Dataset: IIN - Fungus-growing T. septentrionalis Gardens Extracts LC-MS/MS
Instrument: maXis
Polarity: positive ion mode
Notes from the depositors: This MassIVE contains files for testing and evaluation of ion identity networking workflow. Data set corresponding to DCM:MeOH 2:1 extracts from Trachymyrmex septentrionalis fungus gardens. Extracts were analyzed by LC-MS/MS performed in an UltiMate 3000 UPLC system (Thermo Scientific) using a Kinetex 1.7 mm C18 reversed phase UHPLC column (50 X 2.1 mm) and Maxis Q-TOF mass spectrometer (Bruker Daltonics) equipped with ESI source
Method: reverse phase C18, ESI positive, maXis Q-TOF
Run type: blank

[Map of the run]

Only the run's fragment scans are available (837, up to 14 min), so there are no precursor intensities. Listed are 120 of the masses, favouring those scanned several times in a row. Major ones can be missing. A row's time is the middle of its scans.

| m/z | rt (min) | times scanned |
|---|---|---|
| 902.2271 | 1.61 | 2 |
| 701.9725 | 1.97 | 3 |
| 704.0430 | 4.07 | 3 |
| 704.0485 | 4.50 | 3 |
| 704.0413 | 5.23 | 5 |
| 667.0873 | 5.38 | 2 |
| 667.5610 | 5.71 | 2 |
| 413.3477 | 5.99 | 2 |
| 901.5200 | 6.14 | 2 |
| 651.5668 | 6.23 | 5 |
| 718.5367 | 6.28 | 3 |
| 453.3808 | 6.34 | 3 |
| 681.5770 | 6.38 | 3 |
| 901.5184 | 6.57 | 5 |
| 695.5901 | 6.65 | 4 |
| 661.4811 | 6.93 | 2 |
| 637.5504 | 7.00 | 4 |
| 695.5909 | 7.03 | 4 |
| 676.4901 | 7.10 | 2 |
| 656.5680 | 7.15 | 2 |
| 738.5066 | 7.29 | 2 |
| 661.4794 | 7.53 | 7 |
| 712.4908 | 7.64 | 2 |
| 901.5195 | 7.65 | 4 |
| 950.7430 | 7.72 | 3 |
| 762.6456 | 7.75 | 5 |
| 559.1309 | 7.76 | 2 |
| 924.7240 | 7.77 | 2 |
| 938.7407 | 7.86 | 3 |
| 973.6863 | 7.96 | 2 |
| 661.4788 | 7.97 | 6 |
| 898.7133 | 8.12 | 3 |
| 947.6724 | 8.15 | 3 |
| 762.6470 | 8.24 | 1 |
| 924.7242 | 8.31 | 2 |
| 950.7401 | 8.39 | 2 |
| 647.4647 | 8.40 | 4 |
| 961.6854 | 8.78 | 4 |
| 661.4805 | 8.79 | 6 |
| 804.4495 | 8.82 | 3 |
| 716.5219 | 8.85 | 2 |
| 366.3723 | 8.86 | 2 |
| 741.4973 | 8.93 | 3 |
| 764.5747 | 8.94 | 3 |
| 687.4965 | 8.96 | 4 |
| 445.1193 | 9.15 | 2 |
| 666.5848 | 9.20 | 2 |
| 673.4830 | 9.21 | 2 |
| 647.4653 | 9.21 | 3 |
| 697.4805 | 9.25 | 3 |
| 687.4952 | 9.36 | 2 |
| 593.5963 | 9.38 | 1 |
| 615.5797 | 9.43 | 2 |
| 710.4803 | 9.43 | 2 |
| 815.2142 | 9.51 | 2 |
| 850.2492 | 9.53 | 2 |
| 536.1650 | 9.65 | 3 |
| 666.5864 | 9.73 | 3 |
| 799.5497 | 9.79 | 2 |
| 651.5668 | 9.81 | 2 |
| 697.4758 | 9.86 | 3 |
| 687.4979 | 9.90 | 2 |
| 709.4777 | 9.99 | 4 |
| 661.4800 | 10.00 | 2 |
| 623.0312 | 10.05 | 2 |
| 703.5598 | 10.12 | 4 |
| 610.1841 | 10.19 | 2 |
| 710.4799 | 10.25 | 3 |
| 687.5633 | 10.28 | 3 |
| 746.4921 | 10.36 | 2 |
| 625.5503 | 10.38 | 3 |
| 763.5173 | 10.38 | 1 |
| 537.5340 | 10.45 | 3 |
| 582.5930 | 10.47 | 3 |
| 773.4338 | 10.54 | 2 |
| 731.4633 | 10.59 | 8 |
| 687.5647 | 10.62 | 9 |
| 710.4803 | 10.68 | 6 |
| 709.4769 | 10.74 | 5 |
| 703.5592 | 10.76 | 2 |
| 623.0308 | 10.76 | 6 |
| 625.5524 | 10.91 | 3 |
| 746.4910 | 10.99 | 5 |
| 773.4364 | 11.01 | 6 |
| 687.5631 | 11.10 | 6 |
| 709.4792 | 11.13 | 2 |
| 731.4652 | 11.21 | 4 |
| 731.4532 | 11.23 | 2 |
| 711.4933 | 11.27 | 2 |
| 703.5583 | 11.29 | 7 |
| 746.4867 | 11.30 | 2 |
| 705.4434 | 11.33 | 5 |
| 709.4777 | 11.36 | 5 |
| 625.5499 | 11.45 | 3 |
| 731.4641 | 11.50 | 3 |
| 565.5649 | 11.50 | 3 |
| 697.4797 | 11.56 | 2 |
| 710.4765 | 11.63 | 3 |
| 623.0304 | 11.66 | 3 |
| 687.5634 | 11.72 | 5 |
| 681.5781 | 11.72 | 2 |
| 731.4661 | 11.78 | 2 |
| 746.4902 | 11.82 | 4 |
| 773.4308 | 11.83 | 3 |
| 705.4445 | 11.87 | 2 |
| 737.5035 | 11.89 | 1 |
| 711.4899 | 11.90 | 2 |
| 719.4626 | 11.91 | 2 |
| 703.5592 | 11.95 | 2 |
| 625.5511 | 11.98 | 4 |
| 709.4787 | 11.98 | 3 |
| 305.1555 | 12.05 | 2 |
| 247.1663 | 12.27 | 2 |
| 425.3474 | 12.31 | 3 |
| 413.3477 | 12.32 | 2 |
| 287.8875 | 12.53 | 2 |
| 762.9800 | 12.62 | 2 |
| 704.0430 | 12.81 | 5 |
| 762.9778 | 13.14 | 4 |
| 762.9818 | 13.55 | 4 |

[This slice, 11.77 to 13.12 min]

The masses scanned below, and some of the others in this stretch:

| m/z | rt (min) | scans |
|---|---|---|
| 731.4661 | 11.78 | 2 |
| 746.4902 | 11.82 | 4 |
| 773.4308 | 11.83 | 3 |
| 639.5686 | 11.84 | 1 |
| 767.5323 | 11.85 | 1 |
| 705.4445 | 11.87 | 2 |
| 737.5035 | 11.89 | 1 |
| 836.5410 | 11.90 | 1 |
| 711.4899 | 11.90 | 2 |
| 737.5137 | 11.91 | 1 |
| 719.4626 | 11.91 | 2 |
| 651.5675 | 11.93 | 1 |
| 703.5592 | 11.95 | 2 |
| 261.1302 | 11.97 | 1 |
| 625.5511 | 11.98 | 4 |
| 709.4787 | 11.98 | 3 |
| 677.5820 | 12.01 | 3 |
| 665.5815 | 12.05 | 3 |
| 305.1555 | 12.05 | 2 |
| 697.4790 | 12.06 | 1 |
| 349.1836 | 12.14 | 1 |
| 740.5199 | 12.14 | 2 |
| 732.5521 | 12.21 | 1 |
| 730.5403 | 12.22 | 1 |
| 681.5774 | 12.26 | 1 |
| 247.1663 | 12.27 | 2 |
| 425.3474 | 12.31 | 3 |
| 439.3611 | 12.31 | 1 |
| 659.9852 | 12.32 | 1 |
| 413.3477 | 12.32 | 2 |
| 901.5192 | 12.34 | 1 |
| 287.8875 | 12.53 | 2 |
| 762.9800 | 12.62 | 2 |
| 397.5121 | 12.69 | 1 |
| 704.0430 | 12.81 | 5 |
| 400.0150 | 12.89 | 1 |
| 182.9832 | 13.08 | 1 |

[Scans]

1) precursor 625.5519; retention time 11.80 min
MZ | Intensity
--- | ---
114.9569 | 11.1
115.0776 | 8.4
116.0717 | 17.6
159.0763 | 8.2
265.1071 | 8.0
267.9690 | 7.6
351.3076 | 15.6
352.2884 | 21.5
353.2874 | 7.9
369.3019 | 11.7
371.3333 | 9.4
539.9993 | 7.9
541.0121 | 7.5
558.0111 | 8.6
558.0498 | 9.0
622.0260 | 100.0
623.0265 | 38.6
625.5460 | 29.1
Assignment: The ion is C37H73N2O5+. This scan alone may not settle the call. Much of the strong signal is not assigned to this ion.

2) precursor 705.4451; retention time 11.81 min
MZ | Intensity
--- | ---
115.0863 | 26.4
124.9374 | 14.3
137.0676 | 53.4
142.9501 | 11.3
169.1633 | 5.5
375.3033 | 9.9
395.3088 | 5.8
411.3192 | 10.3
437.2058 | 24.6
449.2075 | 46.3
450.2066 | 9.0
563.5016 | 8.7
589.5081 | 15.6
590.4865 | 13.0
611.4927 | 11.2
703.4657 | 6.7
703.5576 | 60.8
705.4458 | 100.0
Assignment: By mass alone: 115.0863 C5H11N2O+.

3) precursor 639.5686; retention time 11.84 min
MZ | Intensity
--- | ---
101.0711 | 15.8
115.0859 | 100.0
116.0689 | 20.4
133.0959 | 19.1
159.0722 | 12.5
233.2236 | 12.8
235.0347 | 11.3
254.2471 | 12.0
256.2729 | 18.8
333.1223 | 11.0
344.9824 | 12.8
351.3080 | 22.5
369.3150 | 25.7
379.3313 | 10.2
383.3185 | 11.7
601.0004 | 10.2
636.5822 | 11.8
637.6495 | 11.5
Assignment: Ion formula probably C38H75N2O5+. Likely class: Carboxylic acids and derivatives.
Candidates for C38H74N2O5 [M+H]+, with the chance of each: CCCCCCCCCCCCCCCCC(=O)OC(CCCCCCCC)CCCCCCC(=O)NC(CCCN)C(=O)O (0.18); other (0.82)
Peak formulas, by exact mass: 383.3185 C23H43O4+; 379.3313 C23H43N2O2+; 254.2471 C16H32NO+; 233.2236 C12H29N2O2+; 133.0959 C5H13N2O2+; 115.0859 C5H11N2O+; 101.0711 C4H9N2O+

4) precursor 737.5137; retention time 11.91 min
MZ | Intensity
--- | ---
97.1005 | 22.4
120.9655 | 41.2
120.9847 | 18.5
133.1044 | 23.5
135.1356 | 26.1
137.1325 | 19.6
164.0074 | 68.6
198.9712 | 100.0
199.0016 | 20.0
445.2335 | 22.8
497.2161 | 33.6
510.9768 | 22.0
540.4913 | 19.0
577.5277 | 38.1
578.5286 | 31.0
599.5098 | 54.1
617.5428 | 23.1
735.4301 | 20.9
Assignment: By mass alone: 137.1325 C10H17+, 97.1005 C7H13+.

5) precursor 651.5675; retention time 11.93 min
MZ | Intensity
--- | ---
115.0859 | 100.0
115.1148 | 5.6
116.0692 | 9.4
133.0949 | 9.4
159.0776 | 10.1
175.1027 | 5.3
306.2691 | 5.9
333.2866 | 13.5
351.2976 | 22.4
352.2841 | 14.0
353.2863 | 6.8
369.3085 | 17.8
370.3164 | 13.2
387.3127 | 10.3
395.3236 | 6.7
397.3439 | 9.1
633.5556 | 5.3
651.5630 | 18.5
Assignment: Ion formula probably C39H75N2O5+.
Candidates for C39H74N2O5 [M+H]+, with the chance of each: CCCCCCCCC=CCCCCCCCC(=O)OC(CCCCCCCC)CCCCCCC(=O)NC(CCCN)C(=O)O (0.18); CCCCCCC=CCCCCCCCC(=O)OC(CCCCCCCCC)CCCCCCCC(=O)NC(CCCN)C(=O)O (0.07); CCCCCCCC=CCCCCCCCC(=O)OC(CCCCCCCC)CCCCCCCC(=O)NC(CCCN)C(=O)O (0.04); other (0.71)
Peak formulas, by exact mass: 651.5630 precursor; 633.5556 C39H73N2O4+ loss of H2O; 397.3439 C23H45N2O3+; 395.3236 C23H43N2O3+; 387.3127 C22H43O5+; 369.3085 C21H41N2O3+; 352.2841 C21H38NO3+; 351.2976 C21H39N2O2+; 159.0776 C6H11N2O3+; 116.0692 C5H10NO2+; 115.0859 C5H11N2O+

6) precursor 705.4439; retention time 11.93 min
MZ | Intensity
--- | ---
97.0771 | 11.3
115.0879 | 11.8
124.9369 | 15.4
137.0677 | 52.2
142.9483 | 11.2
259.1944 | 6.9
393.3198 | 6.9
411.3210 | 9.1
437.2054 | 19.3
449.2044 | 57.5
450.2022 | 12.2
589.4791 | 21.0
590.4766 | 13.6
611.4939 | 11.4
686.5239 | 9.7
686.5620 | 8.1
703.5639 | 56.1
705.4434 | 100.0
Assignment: By mass alone: 115.0879 C5H11N2O+, 97.0771 C5H9N2+.

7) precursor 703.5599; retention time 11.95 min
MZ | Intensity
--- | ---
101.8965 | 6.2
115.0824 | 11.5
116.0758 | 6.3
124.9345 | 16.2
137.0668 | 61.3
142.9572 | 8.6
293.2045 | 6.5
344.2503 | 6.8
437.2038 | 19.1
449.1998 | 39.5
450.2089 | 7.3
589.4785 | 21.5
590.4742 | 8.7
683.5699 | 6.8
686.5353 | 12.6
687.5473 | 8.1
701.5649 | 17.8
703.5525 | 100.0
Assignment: Ion formula probably C40H76N2NaO6+. Another ion of the same compound would help confirm this.

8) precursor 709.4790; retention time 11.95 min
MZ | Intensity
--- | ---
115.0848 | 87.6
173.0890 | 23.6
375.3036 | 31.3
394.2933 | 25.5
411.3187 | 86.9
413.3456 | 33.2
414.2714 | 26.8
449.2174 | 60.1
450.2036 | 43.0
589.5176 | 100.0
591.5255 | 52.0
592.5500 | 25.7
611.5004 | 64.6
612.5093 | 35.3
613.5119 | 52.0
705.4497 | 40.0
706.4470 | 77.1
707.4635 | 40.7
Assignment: A weak lead: PA 35:2, C38H71O8P, [M+Na]+.

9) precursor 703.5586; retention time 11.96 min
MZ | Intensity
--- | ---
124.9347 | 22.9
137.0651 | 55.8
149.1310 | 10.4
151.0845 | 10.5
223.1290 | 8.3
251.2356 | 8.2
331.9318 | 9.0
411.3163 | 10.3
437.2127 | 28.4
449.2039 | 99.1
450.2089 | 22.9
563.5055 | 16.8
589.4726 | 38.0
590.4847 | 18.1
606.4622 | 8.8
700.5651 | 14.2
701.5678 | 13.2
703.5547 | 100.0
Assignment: Ion formula probably C40H76N2NaO6+. Another ion of the same compound would help confirm this.

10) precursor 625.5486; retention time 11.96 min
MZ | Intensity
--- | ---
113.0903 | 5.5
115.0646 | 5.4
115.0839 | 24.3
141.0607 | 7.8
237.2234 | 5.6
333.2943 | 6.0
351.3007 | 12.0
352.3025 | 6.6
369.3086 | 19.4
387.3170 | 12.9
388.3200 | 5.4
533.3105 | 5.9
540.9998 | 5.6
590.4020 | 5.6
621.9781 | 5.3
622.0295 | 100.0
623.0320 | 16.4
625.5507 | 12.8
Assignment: Ion formula probably C37H73N2O5+. Much of the strong signal is not assigned to this ion.

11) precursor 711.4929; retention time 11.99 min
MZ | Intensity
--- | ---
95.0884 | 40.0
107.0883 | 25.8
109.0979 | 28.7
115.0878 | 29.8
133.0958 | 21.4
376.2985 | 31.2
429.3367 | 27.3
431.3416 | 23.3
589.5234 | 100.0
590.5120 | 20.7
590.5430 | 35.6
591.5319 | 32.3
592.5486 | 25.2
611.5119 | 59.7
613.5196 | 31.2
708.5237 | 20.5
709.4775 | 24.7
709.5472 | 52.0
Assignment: Neutral losses: H3PO4 to 613.5196. By mass alone: 133.0958 C5H13N2O2+, 115.0878 C5H11N2O+.

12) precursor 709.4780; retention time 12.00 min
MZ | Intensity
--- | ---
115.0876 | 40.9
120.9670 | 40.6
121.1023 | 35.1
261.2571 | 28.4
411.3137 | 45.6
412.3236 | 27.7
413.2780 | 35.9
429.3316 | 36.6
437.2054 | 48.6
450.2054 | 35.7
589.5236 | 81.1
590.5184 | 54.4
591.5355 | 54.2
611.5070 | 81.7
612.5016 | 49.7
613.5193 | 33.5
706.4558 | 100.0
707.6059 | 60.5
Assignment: Ion formula probably C38H71NaO8P+.

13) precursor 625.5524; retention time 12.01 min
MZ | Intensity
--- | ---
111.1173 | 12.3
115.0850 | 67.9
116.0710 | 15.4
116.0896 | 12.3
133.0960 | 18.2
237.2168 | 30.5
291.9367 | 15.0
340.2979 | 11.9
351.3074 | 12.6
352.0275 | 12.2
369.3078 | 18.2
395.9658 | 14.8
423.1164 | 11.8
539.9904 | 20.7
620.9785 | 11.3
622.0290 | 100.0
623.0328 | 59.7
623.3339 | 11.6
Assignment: By mass alone: 133.0960 C5H13N2O2+, 116.0710 C5H10NO2+, 111.1173 C8H15+.

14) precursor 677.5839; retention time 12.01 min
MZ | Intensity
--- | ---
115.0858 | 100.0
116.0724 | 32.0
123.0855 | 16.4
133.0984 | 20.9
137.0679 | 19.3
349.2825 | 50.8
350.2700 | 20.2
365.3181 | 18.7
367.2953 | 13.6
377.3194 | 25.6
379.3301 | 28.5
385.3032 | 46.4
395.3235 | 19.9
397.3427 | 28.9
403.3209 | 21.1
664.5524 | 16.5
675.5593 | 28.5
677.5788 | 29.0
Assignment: By mass alone: 115.0858 C5H11N2O+.

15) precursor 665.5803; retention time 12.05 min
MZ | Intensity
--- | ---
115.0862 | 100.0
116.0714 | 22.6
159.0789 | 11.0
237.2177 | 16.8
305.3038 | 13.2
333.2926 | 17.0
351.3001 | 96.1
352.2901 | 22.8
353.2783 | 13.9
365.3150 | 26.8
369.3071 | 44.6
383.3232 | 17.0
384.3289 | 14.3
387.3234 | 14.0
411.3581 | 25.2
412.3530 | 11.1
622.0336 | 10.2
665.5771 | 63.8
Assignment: Ion formula probably C40H77N2O5+. Likely class: Carboxylic acids and derivatives.
Candidates for C40H76N2O5 [M+H]+, with the chance of each: CCCCCCCCCCCCCC(CC(=O)NC(CCCN)C(=O)O)OC(=O)CCCCCCCCCC1CC1CCCCCC (0.19); CCCCCCCCCC=CCCCCCCCC(=O)OC(CCCCCCCC)CCCCCCC(=O)NC(CCCN)C(=O)O (0.15); CCCCCCCCC=CCCCCCCCC(=O)OC(CCCCCCCC)CCCCCCCC(=O)NC(CCCN)C(=O)O (0.04); other (0.62)
Peak formulas, by exact mass: 665.5771 precursor; 411.3581 C24H47N2O3+; 387.3234 C21H43N2O4+; 383.3232 C22H43N2O3+; 365.3150 C22H41N2O2+; 353.2783 C20H37N2O3+; 351.3001 C21H39N2O2+; 333.2926 C21H37N2O+; 116.0714 C5H10NO2+; 115.0862 C5H11N2O+

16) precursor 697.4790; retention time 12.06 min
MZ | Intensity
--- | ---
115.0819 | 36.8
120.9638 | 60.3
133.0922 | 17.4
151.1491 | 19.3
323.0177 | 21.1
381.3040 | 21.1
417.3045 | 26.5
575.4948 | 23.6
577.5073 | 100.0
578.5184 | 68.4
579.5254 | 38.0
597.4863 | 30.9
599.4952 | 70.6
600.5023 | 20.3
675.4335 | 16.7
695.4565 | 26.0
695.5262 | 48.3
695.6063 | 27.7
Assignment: A weak lead: PA 34:1, C37H71O8P, [M+Na]+.

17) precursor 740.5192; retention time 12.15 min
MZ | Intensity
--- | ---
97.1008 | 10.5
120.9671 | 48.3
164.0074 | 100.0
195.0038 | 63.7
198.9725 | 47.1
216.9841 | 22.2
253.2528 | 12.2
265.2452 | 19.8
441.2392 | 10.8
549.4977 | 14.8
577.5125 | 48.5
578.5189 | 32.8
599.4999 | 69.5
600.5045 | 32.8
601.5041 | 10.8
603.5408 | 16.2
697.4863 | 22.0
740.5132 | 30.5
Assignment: Likely the lipid PE 34:1 (C39H76NO8P, [M+Na]+).
Peak formulas, by exact mass: 740.5132 precursor; 599.4999 C37H68NaO4+ loss of C2H8NO4P; 441.2392 C21H39NaO6P+; 253.2528 C17H33O+; 164.0074 C2H8NNaO4P+; 120.9671 C2H2O4P+; 97.1008 C7H13+

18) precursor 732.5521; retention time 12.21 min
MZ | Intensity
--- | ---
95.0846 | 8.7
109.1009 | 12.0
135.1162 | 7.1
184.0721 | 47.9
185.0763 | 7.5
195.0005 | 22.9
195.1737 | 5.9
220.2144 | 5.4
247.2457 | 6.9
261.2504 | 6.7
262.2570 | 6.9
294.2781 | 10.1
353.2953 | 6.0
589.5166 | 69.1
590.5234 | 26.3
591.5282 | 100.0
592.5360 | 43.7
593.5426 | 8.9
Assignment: The ion is C40H79NO8P+. Likely class: Glycerophospholipids.
Peak formulas, by exact mass: 590.5234 C34H73NO4P+ loss of C6H6O4; 589.5166 C38H69O4+; 294.2781 C19H36NO+; 195.1737 C13H23O+; 184.0721 C5H15NO4P+; 135.1162 C10H15+; 109.1009 C8H13+; 95.0846 C7H11+

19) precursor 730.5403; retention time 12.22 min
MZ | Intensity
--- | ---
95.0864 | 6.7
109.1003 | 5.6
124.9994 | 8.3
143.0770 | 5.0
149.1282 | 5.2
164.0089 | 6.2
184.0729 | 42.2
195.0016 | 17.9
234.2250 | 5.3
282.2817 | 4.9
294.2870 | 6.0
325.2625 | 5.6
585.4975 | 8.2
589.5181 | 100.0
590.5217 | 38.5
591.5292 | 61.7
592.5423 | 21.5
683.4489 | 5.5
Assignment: The ion is C40H77NO8P+. Likely class: Glycerophospholipids.
Peak formulas, by exact mass: 589.5181 C38H69O4+ loss of C2H8NO4P; 585.4975 C35H70O4P+ loss of C5H7NO4; 184.0729 C5H15NO4P+; 124.9994 C2H6O4P+; 109.1003 C8H13+; 95.0864 C7H11+

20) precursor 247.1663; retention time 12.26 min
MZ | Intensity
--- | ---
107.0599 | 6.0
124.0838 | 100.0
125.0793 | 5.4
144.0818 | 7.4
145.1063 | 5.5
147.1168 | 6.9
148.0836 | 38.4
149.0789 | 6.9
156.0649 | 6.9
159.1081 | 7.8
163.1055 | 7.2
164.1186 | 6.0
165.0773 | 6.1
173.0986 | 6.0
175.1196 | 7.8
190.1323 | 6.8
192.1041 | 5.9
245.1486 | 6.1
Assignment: The ion is C12H19N6+. This scan alone may not settle the call. Much of the strong signal is not assigned to this ion.

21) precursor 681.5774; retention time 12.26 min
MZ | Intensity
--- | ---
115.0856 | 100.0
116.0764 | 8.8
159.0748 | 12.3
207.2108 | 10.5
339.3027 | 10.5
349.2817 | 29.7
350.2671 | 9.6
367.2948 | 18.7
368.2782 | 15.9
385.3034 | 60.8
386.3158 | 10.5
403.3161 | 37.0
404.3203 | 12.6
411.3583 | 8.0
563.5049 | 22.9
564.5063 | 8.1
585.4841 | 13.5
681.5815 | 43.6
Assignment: Ion formula probably C40H77N2O6+.
Candidates for C40H76N2O6 [M+H]+, with the chance of each: CCCCCCCCCCCCCC(CC(=O)NC(CCCN)C(=O)O)OC(=O)C(O)CCCCCCCCC1CC1CCCCCC (0.20); CCCCCCCCCCCCCC(CC(=O)NC(CCCN)C(=O)O)OC(=O)CC(O)CCCCCCCC1CC1CCCCCC (0.04); other (0.76)
Peak formulas, by exact mass: 681.5815 precursor; 563.5049 C36H67O4+ loss of C4H10N2O2; 411.3583 C24H47N2O3+; 403.3161 C21H43N2O5+; 385.3034 C21H41N2O4+; 368.2782 C21H38NO4+; 367.2948 C21H39N2O3+; 350.2671 C21H36NO3+; 207.2108 C15H27+; 115.0856 C5H11N2O+

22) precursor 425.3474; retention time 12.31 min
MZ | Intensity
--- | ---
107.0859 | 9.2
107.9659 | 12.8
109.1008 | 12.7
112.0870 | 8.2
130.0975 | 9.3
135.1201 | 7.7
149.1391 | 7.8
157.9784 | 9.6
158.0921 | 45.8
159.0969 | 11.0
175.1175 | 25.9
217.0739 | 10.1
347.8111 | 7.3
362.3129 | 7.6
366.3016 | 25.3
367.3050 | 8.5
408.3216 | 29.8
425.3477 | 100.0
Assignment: A weak lead: FA 17:1 amide of arginine, C23H44N4O3, [M+H]+.
Peak formulas, by exact mass: 425.3477 precursor; 408.3216 C23H42N3O3+ loss of NH3; 366.3016 C22H40NO3+ loss of CH5N3; 175.1175 C6H15N4O2+; 158.0921 C6H12N3O2+; 149.1391 C5H17N4O+; 130.0975 C5H12N3O+; 112.0870 C5H10N3+; 109.1008 C8H13+; 107.0859 C8H11+

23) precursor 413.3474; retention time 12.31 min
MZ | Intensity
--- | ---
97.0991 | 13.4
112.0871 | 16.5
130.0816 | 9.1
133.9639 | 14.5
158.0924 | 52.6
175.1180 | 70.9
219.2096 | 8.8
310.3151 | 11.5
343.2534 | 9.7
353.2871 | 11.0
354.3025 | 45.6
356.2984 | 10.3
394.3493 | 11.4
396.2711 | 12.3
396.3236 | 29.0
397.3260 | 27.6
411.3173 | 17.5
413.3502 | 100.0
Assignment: Ion C22H45N4O3+, likely [M+H]+ of C22H44N4O3; structure open. Likely class: Carboxylic acids and derivatives.
Peak formulas, by exact mass: 413.3502 precursor; 396.3236 C22H42N3O3+ loss of NH3; 354.3025 C21H40NO3+ loss of CH5N3; 219.2096 C16H27+ loss of C6H18N4O3; 175.1180 C6H15N4O2+; 158.0924 C6H12N3O2+; 112.0871 C5H10N3+

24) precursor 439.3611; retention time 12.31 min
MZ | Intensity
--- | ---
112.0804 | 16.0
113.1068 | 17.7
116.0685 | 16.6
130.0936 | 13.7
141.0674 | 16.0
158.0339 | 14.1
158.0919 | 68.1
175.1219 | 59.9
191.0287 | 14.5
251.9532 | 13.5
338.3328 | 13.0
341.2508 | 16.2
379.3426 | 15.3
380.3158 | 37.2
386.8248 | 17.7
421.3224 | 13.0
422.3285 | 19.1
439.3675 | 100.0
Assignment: Likely the lipid FA 18:1 amide of arginine (C24H46N4O3, [M+H]+).

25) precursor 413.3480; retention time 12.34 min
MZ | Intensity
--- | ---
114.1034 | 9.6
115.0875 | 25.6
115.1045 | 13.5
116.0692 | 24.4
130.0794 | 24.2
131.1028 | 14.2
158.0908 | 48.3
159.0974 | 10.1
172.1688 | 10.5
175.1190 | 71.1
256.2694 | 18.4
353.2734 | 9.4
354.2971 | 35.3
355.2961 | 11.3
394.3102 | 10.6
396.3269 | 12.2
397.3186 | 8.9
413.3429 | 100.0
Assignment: By mass alone: 116.0692 C5H10NO2+, 115.0875 C5H11N2O+.

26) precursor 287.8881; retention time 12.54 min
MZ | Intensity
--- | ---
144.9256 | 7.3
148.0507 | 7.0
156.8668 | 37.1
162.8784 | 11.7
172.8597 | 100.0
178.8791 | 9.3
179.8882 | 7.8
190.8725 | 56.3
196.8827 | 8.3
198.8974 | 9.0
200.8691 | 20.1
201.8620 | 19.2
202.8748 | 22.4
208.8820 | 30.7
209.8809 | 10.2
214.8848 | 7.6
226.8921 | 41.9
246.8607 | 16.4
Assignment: Ion formula probably C4H5Cl2KNO5S+. This scan alone may not settle the call.

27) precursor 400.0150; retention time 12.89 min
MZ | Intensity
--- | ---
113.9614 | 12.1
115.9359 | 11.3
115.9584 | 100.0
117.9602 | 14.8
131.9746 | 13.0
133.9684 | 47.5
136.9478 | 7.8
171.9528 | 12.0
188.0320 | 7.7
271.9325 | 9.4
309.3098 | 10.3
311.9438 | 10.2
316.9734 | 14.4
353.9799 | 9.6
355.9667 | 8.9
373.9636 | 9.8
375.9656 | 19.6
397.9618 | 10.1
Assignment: Reads as inorganic or metal-containing ion. This scan alone may not settle the call.

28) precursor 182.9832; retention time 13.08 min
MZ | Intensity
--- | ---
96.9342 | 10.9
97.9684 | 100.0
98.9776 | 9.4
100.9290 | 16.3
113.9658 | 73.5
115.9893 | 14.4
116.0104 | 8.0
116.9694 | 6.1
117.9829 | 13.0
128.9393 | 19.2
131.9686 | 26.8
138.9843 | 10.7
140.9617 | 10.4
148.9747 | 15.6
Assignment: Reads as inorganic or metal-containing ion. This scan alone may not settle the call.

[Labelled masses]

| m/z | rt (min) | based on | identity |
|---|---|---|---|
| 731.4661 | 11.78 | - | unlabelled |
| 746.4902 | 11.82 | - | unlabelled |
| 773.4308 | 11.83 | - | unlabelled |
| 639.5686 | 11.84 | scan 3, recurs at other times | tentatively C38H75N2O5+ (perhaps background, or a peak's tail) |
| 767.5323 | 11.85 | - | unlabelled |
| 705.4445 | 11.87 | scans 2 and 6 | unlabelled |
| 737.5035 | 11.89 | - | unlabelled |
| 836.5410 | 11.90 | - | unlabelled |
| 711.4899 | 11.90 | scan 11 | unlabelled |
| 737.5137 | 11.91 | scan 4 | unlabelled |
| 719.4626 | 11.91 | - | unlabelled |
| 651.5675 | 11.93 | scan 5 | tentatively C39H75N2O5+ |
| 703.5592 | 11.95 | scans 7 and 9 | tentatively C40H76N2NaO6+ |
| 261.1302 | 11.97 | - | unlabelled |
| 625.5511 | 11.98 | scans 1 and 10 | probably C37H73N2O5+ (the spectrum may be mixed) |
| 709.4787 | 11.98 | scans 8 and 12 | tentatively PA 35:2, C38H71O8P [M+Na]+ |
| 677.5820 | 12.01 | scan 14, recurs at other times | unlabelled (perhaps background, or a peak's tail) |
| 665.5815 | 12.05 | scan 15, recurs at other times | tentatively C40H77N2O5+ (perhaps background, or a peak's tail) |
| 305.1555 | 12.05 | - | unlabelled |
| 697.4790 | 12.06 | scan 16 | tentatively PA 34:1, C37H71O8P [M+Na]+ |
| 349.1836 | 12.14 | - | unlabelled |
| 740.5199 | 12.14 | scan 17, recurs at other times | likely PE 34:1, C39H76NO8P [M+Na]+ (perhaps background, or a peak's tail) |
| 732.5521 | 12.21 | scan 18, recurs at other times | C40H79NO8P+ (perhaps background, or a peak's tail) |
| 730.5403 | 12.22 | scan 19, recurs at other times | C40H77NO8P+ (perhaps background, or a peak's tail) |
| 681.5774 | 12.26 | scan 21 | tentatively C40H77N2O6+ |
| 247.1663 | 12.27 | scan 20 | probably C12H19N6+ (the spectrum may be mixed) |
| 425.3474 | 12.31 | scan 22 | tentatively FA 17:1 amide of arginine, C23H44N4O3 [M+H]+ |
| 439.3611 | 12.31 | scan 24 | likely FA 18:1 amide of arginine, C24H46N4O3 [M+H]+ |
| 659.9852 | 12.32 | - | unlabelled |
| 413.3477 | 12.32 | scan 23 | probably C22H44N4O3 [M+H]+ |
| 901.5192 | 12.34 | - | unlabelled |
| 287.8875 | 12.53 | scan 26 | tentatively C4H5Cl2KNO5S+ |
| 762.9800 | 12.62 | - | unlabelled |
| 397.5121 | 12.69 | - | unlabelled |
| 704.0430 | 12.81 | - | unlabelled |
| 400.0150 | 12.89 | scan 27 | probably an inorganic or metal-containing ion |
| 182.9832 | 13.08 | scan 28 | probably an inorganic or metal-containing ion |